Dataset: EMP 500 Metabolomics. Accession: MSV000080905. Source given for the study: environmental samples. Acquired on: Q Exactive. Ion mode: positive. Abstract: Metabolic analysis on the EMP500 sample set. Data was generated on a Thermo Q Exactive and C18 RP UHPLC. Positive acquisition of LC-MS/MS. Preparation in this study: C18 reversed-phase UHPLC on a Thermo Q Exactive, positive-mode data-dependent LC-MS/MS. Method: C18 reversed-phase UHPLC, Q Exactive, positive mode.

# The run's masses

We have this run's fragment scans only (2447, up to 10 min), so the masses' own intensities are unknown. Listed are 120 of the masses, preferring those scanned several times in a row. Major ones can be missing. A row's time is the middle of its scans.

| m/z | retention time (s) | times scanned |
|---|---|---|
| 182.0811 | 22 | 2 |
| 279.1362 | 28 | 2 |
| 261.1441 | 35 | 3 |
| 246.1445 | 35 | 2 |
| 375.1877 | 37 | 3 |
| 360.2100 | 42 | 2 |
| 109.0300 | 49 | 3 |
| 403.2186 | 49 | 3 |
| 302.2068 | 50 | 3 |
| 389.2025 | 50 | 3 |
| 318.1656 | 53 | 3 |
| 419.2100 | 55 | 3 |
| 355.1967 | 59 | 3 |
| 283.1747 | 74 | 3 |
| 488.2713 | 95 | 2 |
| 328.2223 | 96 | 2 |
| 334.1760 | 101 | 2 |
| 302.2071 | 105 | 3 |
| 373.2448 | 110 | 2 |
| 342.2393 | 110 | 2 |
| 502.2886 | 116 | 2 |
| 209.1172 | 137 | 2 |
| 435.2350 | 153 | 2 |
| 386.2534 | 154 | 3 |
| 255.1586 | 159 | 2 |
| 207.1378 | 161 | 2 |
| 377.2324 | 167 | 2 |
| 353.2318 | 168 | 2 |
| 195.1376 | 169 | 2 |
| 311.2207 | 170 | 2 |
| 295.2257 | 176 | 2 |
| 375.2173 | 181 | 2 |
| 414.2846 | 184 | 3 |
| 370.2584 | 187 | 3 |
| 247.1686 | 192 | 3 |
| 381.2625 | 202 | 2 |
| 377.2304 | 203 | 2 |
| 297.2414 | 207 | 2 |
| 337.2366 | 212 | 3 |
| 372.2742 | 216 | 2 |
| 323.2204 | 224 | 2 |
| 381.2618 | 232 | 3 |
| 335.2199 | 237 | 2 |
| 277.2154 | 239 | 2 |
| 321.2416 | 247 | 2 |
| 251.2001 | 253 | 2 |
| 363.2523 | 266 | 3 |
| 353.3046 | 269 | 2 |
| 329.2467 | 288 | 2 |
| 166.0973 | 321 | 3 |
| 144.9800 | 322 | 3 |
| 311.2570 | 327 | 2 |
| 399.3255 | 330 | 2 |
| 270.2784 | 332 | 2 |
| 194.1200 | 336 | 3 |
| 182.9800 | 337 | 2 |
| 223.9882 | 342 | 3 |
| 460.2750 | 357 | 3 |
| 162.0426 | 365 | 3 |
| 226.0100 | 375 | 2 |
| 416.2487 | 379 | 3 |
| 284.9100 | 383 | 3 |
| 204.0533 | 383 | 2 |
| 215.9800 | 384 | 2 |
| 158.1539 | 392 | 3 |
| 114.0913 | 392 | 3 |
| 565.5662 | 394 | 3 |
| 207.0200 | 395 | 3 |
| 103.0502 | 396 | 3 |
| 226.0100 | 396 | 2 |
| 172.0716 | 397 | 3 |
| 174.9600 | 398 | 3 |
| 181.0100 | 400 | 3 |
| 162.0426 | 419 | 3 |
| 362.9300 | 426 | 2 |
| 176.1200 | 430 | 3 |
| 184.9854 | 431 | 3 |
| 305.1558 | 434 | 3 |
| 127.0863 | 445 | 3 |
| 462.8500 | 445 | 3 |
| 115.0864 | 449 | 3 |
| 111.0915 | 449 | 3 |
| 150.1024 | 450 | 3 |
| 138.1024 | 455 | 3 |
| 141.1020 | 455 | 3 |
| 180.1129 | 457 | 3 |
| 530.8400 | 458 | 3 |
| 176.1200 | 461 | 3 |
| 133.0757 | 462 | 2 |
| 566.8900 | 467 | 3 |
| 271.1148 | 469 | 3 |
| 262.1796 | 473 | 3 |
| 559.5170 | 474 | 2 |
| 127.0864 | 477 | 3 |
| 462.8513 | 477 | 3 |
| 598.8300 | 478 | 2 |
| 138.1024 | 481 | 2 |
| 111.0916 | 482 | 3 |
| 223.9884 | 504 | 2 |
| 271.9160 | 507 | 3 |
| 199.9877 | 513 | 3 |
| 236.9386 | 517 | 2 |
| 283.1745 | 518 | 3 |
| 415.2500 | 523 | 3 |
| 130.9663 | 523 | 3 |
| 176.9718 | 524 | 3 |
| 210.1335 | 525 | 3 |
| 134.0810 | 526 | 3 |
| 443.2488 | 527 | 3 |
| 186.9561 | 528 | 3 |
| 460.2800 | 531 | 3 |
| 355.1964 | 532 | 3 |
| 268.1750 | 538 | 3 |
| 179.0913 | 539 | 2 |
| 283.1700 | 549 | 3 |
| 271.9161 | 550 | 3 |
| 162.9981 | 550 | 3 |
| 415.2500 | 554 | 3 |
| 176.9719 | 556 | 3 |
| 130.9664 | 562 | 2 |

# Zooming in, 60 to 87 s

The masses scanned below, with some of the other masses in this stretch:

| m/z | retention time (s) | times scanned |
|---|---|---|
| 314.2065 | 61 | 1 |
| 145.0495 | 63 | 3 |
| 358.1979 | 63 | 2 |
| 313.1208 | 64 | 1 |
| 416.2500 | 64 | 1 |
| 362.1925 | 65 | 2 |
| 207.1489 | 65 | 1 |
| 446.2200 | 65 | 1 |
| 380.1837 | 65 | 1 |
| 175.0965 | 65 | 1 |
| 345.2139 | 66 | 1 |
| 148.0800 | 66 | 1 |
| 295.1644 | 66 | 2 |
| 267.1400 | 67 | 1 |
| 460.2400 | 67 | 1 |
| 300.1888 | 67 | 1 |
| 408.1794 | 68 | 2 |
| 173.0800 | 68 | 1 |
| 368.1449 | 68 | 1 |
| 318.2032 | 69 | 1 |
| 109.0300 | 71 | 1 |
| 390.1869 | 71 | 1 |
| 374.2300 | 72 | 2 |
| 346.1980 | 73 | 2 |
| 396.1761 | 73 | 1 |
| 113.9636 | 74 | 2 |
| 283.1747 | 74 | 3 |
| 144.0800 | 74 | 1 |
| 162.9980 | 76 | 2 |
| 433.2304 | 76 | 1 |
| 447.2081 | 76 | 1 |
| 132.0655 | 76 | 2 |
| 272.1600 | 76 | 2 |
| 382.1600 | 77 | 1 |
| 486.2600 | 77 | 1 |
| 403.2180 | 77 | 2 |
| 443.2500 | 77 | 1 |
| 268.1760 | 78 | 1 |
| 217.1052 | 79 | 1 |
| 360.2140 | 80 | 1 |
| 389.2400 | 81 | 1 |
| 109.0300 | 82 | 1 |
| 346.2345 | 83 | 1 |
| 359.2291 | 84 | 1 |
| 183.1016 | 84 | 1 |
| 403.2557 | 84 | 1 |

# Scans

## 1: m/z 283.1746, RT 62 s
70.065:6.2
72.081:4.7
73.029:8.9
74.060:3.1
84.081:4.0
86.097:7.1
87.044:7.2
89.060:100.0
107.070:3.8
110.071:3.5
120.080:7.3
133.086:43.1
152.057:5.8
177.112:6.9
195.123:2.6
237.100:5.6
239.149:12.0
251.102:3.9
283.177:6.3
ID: [M+H]+ of C12H26O7. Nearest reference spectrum Hexaethylene glycol, OCCOCCOCCOCCOCCOCCO; the fit is partial, so an isomer is as likely. Class: Organooxygen compounds.
Annotated peaks: 283.177 = precursor | 239.149 = C10H23O6+ | 195.123 = C8H19O5+ | 177.112 = C8H17O4+ | 133.086 = C6H13O3+ | 89.060 = C4H9O2+ | 87.044 = C4H7O2+

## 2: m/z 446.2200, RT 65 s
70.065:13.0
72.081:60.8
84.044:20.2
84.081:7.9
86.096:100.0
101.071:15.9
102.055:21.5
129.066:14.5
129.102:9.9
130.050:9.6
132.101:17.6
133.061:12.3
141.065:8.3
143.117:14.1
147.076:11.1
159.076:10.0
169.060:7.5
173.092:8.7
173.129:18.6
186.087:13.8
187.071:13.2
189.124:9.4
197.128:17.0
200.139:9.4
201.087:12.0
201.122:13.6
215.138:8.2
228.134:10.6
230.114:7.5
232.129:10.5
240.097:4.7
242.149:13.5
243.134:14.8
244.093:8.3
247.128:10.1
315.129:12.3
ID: Small ions: 173.092 C7H13N2O3+, 169.060 C7H9N2O3+, 159.076 C6H11N2O3+, 141.065 C6H9N2O2+, 130.050 C5H8NO3+, 129.066 C5H9N2O2+, 102.055 C4H8NO2+, 101.071 C4H9N2O+, 86.096 C5H12N+, 84.081 C5H10N+, 84.044 C4H6NO+, 72.081 C4H10N+, 70.065 C4H8N+.

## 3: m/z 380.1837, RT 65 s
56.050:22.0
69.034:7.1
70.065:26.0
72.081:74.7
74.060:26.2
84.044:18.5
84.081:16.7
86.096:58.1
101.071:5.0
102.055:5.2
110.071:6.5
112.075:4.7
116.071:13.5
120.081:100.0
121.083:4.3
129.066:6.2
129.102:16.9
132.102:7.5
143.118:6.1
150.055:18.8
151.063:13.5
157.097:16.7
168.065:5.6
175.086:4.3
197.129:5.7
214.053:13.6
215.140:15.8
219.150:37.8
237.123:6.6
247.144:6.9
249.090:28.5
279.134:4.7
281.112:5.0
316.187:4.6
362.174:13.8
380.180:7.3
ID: Best ion formula, uncertain: C15H30N3O6S+.
Possible structures for C15H29N3O6S [M+H]+ (probability): CC(C)CC(NC(=O)C(CCS(C)=O)NC(=O)C(N)C(C)O)C(=O)O (in silico) (0.11) | other (0.89)
Annotated peaks: 362.174 = C15H28N3O5S+ | 316.187 = C14H26N3O5+ | 279.134 = C14H19N2O4+ | 249.090 = C9H17N2O4S+ | 247.144 = C14H19N2O2+ | 237.123 = C12H17N2O3+ | 219.150 = C13H19N2O+ | 215.140 = C10H19N2O3+ | 197.129 = C10H17N2O2+ | 175.086 = C10H11N2O+ | 168.065 = C8H10NO3+ | 157.097 = C7H13N2O2+ | 151.063 = C8H9NO2+• | 150.055 = C8H8NO2+ | 143.118 = C7H15N2O+ | 132.102 = C6H14NO2+ | 129.102 = C6H13N2O+ | 129.066 = C5H9N2O2+ | 120.081 = C8H10N+ | 116.071 = C5H10NO2+ | 112.075 = C6H10NO+ | 110.071 = C5H8N3+ | 102.055 = C4H8NO2+ | 101.071 = C4H9N2O+ | 86.096 = C5H12N+ | 84.081 = C5H10N+ | 84.044 = C4H6NO+ | 74.060 = C3H8NO+ | 72.081 = C4H10N+ | 70.065 = C4H8N+ | 69.034 = C4H5O+ | 56.050 = C3H6N+

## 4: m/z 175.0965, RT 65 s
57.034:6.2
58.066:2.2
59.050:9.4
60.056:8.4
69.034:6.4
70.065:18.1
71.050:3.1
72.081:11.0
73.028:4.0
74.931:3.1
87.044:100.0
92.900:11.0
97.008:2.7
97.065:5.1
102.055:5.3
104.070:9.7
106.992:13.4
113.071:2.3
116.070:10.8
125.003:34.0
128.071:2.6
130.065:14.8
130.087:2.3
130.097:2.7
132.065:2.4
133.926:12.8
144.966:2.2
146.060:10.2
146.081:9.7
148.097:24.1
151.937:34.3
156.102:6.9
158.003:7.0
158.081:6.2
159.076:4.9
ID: Small ions: 146.081 C6H12NO3+, 130.065 C9H8N+, 116.070 C5H10NO2+, 104.070 C4H10NO2+, 102.055 C4H8NO2+, 87.044 C4H7O2+, 72.081 C4H10N+, 70.065 C4H8N+, 69.034 C4H5O+, 59.050 C3H7O+, 57.034 C3H5O+.

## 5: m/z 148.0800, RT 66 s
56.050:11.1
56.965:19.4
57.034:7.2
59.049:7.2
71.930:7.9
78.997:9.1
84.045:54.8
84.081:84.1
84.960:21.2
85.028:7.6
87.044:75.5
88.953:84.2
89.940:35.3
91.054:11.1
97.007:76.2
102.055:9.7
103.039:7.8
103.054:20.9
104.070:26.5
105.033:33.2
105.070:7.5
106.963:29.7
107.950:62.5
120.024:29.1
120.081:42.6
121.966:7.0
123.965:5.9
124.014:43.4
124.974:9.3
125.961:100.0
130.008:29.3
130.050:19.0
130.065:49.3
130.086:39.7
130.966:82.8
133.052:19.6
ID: Small ions: 84.081 C5H10N+, 59.049 C3H7O+, 57.034 C3H5O+, 56.050 C3H6N+.

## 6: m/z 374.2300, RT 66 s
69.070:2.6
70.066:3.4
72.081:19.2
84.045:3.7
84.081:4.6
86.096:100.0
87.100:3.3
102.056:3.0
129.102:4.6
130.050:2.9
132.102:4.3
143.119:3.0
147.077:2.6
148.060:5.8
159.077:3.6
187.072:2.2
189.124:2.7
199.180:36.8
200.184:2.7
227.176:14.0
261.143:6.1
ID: [M+H]+ of C17H31N3O6; a weak lead is Ile-Ile-Glu, CCC(C)C(N)C(=O)NC(C(=O)NC(CCC(=O)O)C(=O)O)C(C)CC or something close to it.
Possible structures for C17H31N3O6 [M+H]+ (probability): Ile-Ile-Glu, CCC(C)C(N)C(=O)NC(C(=O)NC(CCC(=O)O)C(=O)O)C(C)CC (0.16) | Leu-Leu-Glu, CC(C)CC(N)C(=O)NC(CC(C)C)C(=O)NC(CCC(=O)O)C(=O)O (0.10) | Ile-Leu-Glu, CCC(C)C(N)C(=O)NC(CC(C)C)C(=O)NC(CCC(=O)O)C(=O)O (0.07) | Leu-Ile-Glu, CCC(C)C(NC(=O)C(N)CC(C)C)C(=O)NC(CCC(=O)O)C(=O)O (0.05) | other (0.62)
Annotated peaks: 261.143 = C11H21N2O5+ | 227.176 = C12H23N2O2+ | 199.180 = C11H23N2O+ | 148.060 = C5H10NO4+ | 132.102 = C6H14NO2+ | 129.102 = C6H13N2O+ | 86.096 = C5H12N+ | 84.081 = C5H10N+ | 72.081 = C4H10N+

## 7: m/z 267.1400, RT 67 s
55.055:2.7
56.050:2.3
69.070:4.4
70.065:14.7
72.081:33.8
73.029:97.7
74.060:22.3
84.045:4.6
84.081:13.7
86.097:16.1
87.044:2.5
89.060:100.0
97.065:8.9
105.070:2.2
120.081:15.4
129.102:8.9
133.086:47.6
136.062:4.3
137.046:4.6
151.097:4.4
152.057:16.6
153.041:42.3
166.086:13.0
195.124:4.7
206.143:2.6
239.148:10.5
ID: Small ions: 89.060 C4H9O2+, 73.029 C3H5O2+.

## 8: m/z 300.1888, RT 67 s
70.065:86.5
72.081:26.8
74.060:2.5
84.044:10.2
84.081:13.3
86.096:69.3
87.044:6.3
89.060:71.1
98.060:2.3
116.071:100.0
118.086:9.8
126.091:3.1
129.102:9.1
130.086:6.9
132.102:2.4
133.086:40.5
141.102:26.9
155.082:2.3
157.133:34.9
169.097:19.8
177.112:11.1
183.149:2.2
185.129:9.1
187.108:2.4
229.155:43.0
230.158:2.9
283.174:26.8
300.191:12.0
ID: C14H26N3O4+; most likely C14H25N3O4 as [M+H]+. No structure assigned. Likely class: Carboxylic acids and derivatives.
Possible structures for C14H25N3O4 [M+H]+ (probability): Ala-Ile-Pro, CCC(C)C(NC(=O)C(C)N)C(=O)N1CCCC1C(=O)O (0.50) | Ala-Leu-Pro, CC(C)CC(NC(=O)C(C)N)C(=O)N1CCCC1C(=O)O (0.04) | Leu-Ala-Pro, CC(C)CC(N)C(=O)NC(C)C(=O)N1CCCC1C(=O)O (0.03) | other (0.43)
Annotated peaks: 300.191 = precursor | 229.155 = C11H21N2O3+ | 185.129 = C9H17N2O2+ | 169.097 = C8H13N2O2+ | 157.133 = C8H17N2O+ | 141.102 = C7H13N2O+ | 130.086 = C6H12NO2+ | 129.102 = C6H13N2O+ | 118.086 = C5H12NO2+ | 116.071 = C5H10NO2+ | 87.044 = C4H7O2+ | 86.096 = C5H12N+ | 84.081 = C5H10N+ | 84.044 = C4H6NO+ | 72.081 = C4H10N+ | 70.065 = C4H8N+

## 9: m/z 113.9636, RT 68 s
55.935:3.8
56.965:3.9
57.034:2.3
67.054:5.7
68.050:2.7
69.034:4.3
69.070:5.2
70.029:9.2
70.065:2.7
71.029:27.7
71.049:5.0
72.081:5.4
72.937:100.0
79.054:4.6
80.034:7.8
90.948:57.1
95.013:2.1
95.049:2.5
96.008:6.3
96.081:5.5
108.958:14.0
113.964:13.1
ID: Reads as iron adduct ion (FeC2H4NO+).

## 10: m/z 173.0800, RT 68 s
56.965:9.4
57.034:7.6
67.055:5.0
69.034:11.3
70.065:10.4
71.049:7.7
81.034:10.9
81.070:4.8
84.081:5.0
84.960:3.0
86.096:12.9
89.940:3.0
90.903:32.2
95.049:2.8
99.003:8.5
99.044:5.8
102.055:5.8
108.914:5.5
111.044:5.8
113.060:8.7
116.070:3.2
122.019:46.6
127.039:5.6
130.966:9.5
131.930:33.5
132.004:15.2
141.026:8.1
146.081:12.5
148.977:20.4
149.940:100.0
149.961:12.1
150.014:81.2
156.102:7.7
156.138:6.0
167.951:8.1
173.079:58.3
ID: Small ions: 111.044 C6H7O2+, 102.055 C4H8NO2+, 71.049 C4H7O+, 70.065 C4H8N+, 69.034 C4H5O+, 57.034 C3H5O+.

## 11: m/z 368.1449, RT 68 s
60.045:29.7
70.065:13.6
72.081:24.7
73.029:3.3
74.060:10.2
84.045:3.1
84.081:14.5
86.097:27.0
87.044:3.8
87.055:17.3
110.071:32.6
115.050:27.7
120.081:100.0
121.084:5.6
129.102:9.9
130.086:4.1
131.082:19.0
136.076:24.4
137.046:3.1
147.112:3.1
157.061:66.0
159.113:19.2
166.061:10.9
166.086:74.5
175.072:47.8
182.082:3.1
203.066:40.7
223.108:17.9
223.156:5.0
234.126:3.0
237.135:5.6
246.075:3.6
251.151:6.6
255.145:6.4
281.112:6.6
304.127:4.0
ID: [M+H]+ of C16H21N3O7; a weak lead is Ser-Asp-Phe, NC(CO)C(=O)NC(CC(=O)O)C(=O)NC(Cc1ccccc1)C(=O)O or something close to it. Likely class: Polypeptides.
Possible structures for C16H21N3O7 [M+H]+ (probability): Ser-Asp-Phe, NC(CO)C(=O)NC(CC(=O)O)C(=O)NC(Cc1ccccc1)C(=O)O (0.35) | other (0.65)
Annotated peaks: 281.112 = C13H17N2O5+ | 223.108 = C11H15N2O3+ | 203.066 = C7H11N2O5+ | 175.072 = C6H11N2O4+ | 166.086 = C9H12NO2+ | 166.061 = C7H8N3O2+ | 159.113 = C7H15N2O2+ | 157.061 = C6H9N2O3+ | 136.076 = C8H10NO+ | 131.082 = C5H11N2O2+ | 130.086 = C6H12NO2+ | 129.102 = C6H13N2O+ | 120.081 = C8H10N+ | 115.050 = C4H7N2O2+ | 110.071 = C5H8N3+ | 87.055 = C3H7N2O+ | 86.097 = C5H12N+ | 84.081 = C5H10N+ | 74.060 = C3H8NO+ | 72.081 = C4H10N+ | 70.065 = C4H8N+ | 60.045 = C2H6NO+

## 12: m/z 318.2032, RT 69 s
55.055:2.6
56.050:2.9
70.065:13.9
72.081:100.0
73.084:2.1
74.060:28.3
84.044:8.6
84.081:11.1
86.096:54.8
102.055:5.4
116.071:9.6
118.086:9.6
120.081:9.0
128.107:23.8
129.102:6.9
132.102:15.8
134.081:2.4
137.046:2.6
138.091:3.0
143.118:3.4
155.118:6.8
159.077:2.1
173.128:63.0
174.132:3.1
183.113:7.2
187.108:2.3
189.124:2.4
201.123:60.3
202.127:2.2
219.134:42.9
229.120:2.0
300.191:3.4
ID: C14H28N3O5+; most likely C14H27N3O5 as [M+H]+. No structure assigned.
Possible structures for C14H27N3O5 [M+H]+ (probability): Val-Thr-Val, CC(C)C(N)C(=O)NC(C(=O)NC(C(=O)O)C(C)C)C(C)O (0.26) | other (0.74)
Annotated peaks: 219.134 = C9H19N2O4+ | 201.123 = C9H17N2O3+ | 183.113 = C9H15N2O2+ | 173.128 = C8H17N2O2+ | 155.118 = C8H15N2O+ | 132.102 = C6H14NO2+ | 129.102 = C6H13N2O+ | 128.107 = C7H14NO+ | 120.081 = C8H10N+ | 118.086 = C5H12NO2+ | 116.071 = C5H10NO2+ | 102.055 = C4H8NO2+ | 86.096 = C5H12N+ | 84.081 = C5H10N+ | 84.044 = C4H6NO+ | 74.060 = C3H8NO+ | 72.081 = C4H10N+ | 70.065 = C4H8N+

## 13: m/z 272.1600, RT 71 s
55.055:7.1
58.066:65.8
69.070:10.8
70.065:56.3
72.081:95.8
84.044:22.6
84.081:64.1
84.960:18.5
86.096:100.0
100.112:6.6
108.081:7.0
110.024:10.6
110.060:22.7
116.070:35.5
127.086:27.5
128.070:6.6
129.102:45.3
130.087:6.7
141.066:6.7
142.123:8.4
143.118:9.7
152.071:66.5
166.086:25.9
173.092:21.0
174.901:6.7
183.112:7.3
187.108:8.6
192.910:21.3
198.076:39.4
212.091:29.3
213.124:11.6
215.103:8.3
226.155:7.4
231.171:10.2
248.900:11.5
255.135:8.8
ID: Best ion formula, uncertain: C12H22N3O4+.
Annotated peaks: 255.135 = C12H19N2O4+ | 226.155 = C11H20N3O2+ | 215.103 = C9H15N2O4+ | 213.124 = C10H17N2O3+ | 212.091 = C10H14NO4+ | 198.076 = C9H12NO4+ | 187.108 = C8H15N2O3+ | 183.112 = C9H15N2O2+ | 173.092 = C7H13N2O3+ | 166.086 = C9H12NO2+ | 152.071 = C8H10NO2+ | 143.118 = C7H15N2O+ | 142.123 = C8H16NO+ | 141.066 = C6H9N2O2+ | 130.087 = C6H12NO2+ | 129.102 = C6H13N2O+ | 128.070 = C6H10NO2+ | 127.086 = C6H11N2O+ | 116.070 = C5H10NO2+ | 110.060 = C6H8NO+ | 110.024 = C5H4NO2+ | 108.081 = C7H10N+ | 100.112 = C6H14N+ | 86.096 = C5H12N+ | 84.081 = C5H10N+ | 84.044 = C4H6NO+ | 72.081 = C4H10N+ | 70.065 = C4H8N+ | 69.070 = C5H9+ | 58.066 = C3H8N+ | 55.055 = C4H7+

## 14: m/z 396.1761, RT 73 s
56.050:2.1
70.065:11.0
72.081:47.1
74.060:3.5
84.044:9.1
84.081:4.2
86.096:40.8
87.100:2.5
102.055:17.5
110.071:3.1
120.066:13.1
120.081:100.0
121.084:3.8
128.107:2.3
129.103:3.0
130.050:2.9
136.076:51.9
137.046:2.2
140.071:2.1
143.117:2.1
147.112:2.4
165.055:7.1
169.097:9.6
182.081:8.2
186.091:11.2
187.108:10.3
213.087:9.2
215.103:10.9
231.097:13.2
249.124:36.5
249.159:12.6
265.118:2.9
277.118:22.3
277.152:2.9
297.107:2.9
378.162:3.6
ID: C18H26N3O7+; most likely C18H25N3O7 as [M+H]+. No structure assigned. Likely class: Polypeptides. A better scan would help confirm this.
Possible structures for C18H25N3O7 [M+H]+ (probability): Val-Asp-Tyr, CC(C)C(N)C(=O)NC(CC(=O)O)C(=O)NC(Cc1ccc(O)cc1)C(=O)O (0.44) | other (0.56)
Annotated peaks: 277.118 = C14H17N2O4+ | 249.159 = C14H21N2O2+ | 249.124 = C13H17N2O3+ | 231.097 = C9H15N2O5+ | 215.103 = C9H15N2O4+ | 213.087 = C9H13N2O4+ | 187.108 = C8H15N2O3+ | 186.091 = C12H12NO+ | 182.081 = C9H12NO3+ | 169.097 = C8H13N2O2+ | 165.055 = C9H9O3+ | 136.076 = C8H10NO+ | 120.081 = C8H10N+ | 120.066 = C4H10NO3+ | 102.055 = C4H8NO2+ | 86.096 = C5H12N+ | 84.081 = C5H10N+ | 84.044 = C4H6NO+ | 72.081 = C4H10N+ | 70.065 = C4H8N+

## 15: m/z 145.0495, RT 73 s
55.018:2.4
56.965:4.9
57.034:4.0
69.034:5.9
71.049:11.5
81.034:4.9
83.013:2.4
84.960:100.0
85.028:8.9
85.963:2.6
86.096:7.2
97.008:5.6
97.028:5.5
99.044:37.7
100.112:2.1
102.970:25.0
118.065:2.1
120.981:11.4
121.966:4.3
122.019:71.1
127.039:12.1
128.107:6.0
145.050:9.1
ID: Best ion formula, uncertain: C6H9O4+. Much of the strong signal is not assigned to this ion.

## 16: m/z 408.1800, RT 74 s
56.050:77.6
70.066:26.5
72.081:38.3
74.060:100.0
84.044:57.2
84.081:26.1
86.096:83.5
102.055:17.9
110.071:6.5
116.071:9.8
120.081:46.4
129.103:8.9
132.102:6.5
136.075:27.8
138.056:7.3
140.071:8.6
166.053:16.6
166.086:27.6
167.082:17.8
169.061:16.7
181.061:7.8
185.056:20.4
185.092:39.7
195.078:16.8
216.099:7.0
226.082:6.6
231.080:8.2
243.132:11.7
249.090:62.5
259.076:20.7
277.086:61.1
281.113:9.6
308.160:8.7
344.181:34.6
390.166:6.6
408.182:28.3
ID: Small ions: 140.071 C7H10NO2+, 138.056 C7H8NO2+, 129.103 C6H13N2O+, 120.081 C8H10N+, 116.071 C5H10NO2+, 102.055 C4H8NO2+, 86.096 C5H12N+, 84.081 C5H10N+, 84.044 C4H6NO+, 74.060 C3H8NO+, 72.081 C4H10N+, 70.066 C4H8N+, 56.050 C3H6N+. Ranked ion formulas (unconfirmed): C16H30N3O7S+, score 0.22.

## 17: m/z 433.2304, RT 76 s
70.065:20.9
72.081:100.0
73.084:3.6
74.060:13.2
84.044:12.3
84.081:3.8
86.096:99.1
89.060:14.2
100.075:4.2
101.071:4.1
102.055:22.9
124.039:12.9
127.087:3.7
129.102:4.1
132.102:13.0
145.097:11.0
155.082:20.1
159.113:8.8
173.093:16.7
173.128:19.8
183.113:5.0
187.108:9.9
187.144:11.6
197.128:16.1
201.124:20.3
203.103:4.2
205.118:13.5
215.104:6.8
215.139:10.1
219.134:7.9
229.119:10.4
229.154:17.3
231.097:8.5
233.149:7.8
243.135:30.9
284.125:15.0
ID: C18H33N4O8+; most likely C18H32N4O8 as [M+H]+. No structure assigned. Likely class: Polypeptides.
Possible structures for C18H32N4O8 [M+H]+ (probability): Asp-Leu-Val-Ser, CC(C)CC(NC(=O)C(N)CC(=O)O)C(=O)NC(C(=O)NC(CO)C(=O)O)C(C)C (0.08) | CC(C)CC(NC(=O)C(CC(=O)O)NC(=O)C(N)C(C)C)C(=O)NC(CO)C(=O)O (in silico) (0.03) | other (0.89)
Annotated peaks: 284.125 = C12H18N3O5+ | 243.135 = C11H19N2O4+ | 233.149 = C10H21N2O4+ | 231.097 = C9H15N2O5+ | 229.154 = C11H21N2O3+ | 229.119 = C10H17N2O4+ | 219.134 = C9H19N2O4+ | 215.139 = C10H19N2O3+ | 215.104 = C9H15N2O4+ | 205.118 = C8H17N2O4+ | 203.103 = C8H15N2O4+ | 201.124 = C9H17N2O3+ | 197.128 = C10H17N2O2+ | 187.144 = C9H19N2O2+ | 187.108 = C8H15N2O3+ | 183.113 = C9H15N2O2+ | 173.128 = C8H17N2O2+ | 173.093 = C7H13N2O3+ | 159.113 = C7H15N2O2+ | 155.082 = C7H11N2O2+ | 145.097 = C6H13N2O2+ | 132.102 = C6H14NO2+ | 129.102 = C6H13N2O+ | 124.039 = C6H6NO2+ | 102.055 = C4H8NO2+ | 101.071 = C4H9N2O+ | 100.075 = C5H10NO+ | 89.060 = C4H9O2+ | 86.096 = C5H12N+ | 84.044 = C4H6NO+ | 74.060 = C3H8NO+ | 72.081 = C4H10N+ | 70.065 = C4H8N+

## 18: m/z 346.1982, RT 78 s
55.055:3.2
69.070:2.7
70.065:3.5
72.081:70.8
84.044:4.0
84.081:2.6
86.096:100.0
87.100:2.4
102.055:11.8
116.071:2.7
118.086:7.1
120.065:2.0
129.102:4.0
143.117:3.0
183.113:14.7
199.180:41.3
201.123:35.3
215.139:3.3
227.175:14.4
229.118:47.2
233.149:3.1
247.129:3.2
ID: C15H28N3O6+; most likely C15H27N3O6 as [M+H]+. No structure assigned.
Annotated peaks: 229.118 = C10H17N2O4+ | 227.175 = C12H23N2O2+ | 201.123 = C9H17N2O3+ | 199.180 = C11H23N2O+ | 183.113 = C9H15N2O2+ | 129.102 = C6H13N2O+ | 118.086 = C5H12NO2+ | 102.055 = C4H8NO2+ | 86.096 = C5H12N+ | 84.044 = C4H6NO+ | 72.081 = C4H10N+

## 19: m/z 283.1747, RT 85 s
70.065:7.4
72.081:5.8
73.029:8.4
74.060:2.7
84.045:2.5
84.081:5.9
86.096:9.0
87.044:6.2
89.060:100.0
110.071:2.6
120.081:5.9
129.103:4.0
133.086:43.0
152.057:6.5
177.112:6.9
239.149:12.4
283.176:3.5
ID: [M+H]+ of C12H26O7. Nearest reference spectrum Hexaethylene glycol, OCCOCCOCCOCCOCCOCCO; the fit is partial, so an isomer is as likely. Belongs to Organic oxygen compounds / Organooxygen compounds.
Annotated peaks: 283.176 = precursor | 239.149 = C10H23O6+ | 177.112 = C8H17O4+ | 133.086 = C6H13O3+ | 89.060 = C4H9O2+ | 87.044 = C4H7O2+

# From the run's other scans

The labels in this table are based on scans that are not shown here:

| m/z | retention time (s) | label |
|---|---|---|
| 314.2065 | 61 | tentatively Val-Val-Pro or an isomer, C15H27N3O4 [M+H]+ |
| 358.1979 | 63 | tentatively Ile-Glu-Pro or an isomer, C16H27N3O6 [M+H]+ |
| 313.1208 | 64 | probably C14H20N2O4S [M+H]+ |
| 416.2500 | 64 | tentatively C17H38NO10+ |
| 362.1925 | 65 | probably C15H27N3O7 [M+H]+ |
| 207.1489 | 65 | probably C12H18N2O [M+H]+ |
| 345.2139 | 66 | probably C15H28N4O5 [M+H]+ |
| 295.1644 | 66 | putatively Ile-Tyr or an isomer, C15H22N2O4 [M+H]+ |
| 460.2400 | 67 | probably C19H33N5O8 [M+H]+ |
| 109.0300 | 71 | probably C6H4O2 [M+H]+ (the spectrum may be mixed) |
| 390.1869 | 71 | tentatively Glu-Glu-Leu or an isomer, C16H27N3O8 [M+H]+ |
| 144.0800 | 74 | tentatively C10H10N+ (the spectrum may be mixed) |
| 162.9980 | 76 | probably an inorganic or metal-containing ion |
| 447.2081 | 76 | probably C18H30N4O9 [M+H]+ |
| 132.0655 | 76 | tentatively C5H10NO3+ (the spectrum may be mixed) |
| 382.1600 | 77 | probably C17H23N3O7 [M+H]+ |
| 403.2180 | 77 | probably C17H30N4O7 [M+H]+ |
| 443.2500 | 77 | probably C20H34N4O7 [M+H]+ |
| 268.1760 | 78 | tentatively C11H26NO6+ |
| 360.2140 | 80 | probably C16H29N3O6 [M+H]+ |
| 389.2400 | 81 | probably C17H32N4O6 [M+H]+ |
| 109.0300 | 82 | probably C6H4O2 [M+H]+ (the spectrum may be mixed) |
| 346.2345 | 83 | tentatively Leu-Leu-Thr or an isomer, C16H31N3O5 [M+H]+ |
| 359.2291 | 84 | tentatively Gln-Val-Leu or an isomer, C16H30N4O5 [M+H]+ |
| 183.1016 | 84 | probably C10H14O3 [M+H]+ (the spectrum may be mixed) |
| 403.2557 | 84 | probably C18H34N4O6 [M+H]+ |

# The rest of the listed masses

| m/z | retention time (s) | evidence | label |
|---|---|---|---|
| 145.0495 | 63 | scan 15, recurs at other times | tentatively C6H9O4+ (the spectrum may be mixed) (perhaps background, or a peak's tail) |
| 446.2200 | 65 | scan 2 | no label |
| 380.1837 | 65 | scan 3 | tentatively C15H30N3O6S+ |
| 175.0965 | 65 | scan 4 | no label |
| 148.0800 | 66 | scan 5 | no label |
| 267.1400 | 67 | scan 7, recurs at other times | no label (perhaps background, or a peak's tail) |
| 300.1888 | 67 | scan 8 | probably C14H25N3O4 [M+H]+ |
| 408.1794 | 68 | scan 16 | no label |
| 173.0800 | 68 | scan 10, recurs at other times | no label (perhaps background, or a peak's tail) |
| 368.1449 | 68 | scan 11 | tentatively Ser-Asp-Phe or an isomer, C16H21N3O7 [M+H]+ |
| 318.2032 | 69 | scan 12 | probably C14H27N3O5 [M+H]+ |
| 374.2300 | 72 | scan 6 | tentatively Ile-Ile-Glu or an isomer, C17H31N3O6 [M+H]+ |
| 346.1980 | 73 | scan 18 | probably C15H27N3O6 [M+H]+ |
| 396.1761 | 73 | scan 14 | probably C18H25N3O7 [M+H]+ |
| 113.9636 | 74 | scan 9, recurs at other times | probably an iron adduct ion (perhaps background, or a peak's tail) |
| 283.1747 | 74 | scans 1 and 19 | tentatively Hexaethylene glycol or an isomer, C12H26O7 [M+H]+, usually a lab contaminant |
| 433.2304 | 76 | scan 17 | probably C18H32N4O8 [M+H]+ |
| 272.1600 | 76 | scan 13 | tentatively C12H22N3O4+ |
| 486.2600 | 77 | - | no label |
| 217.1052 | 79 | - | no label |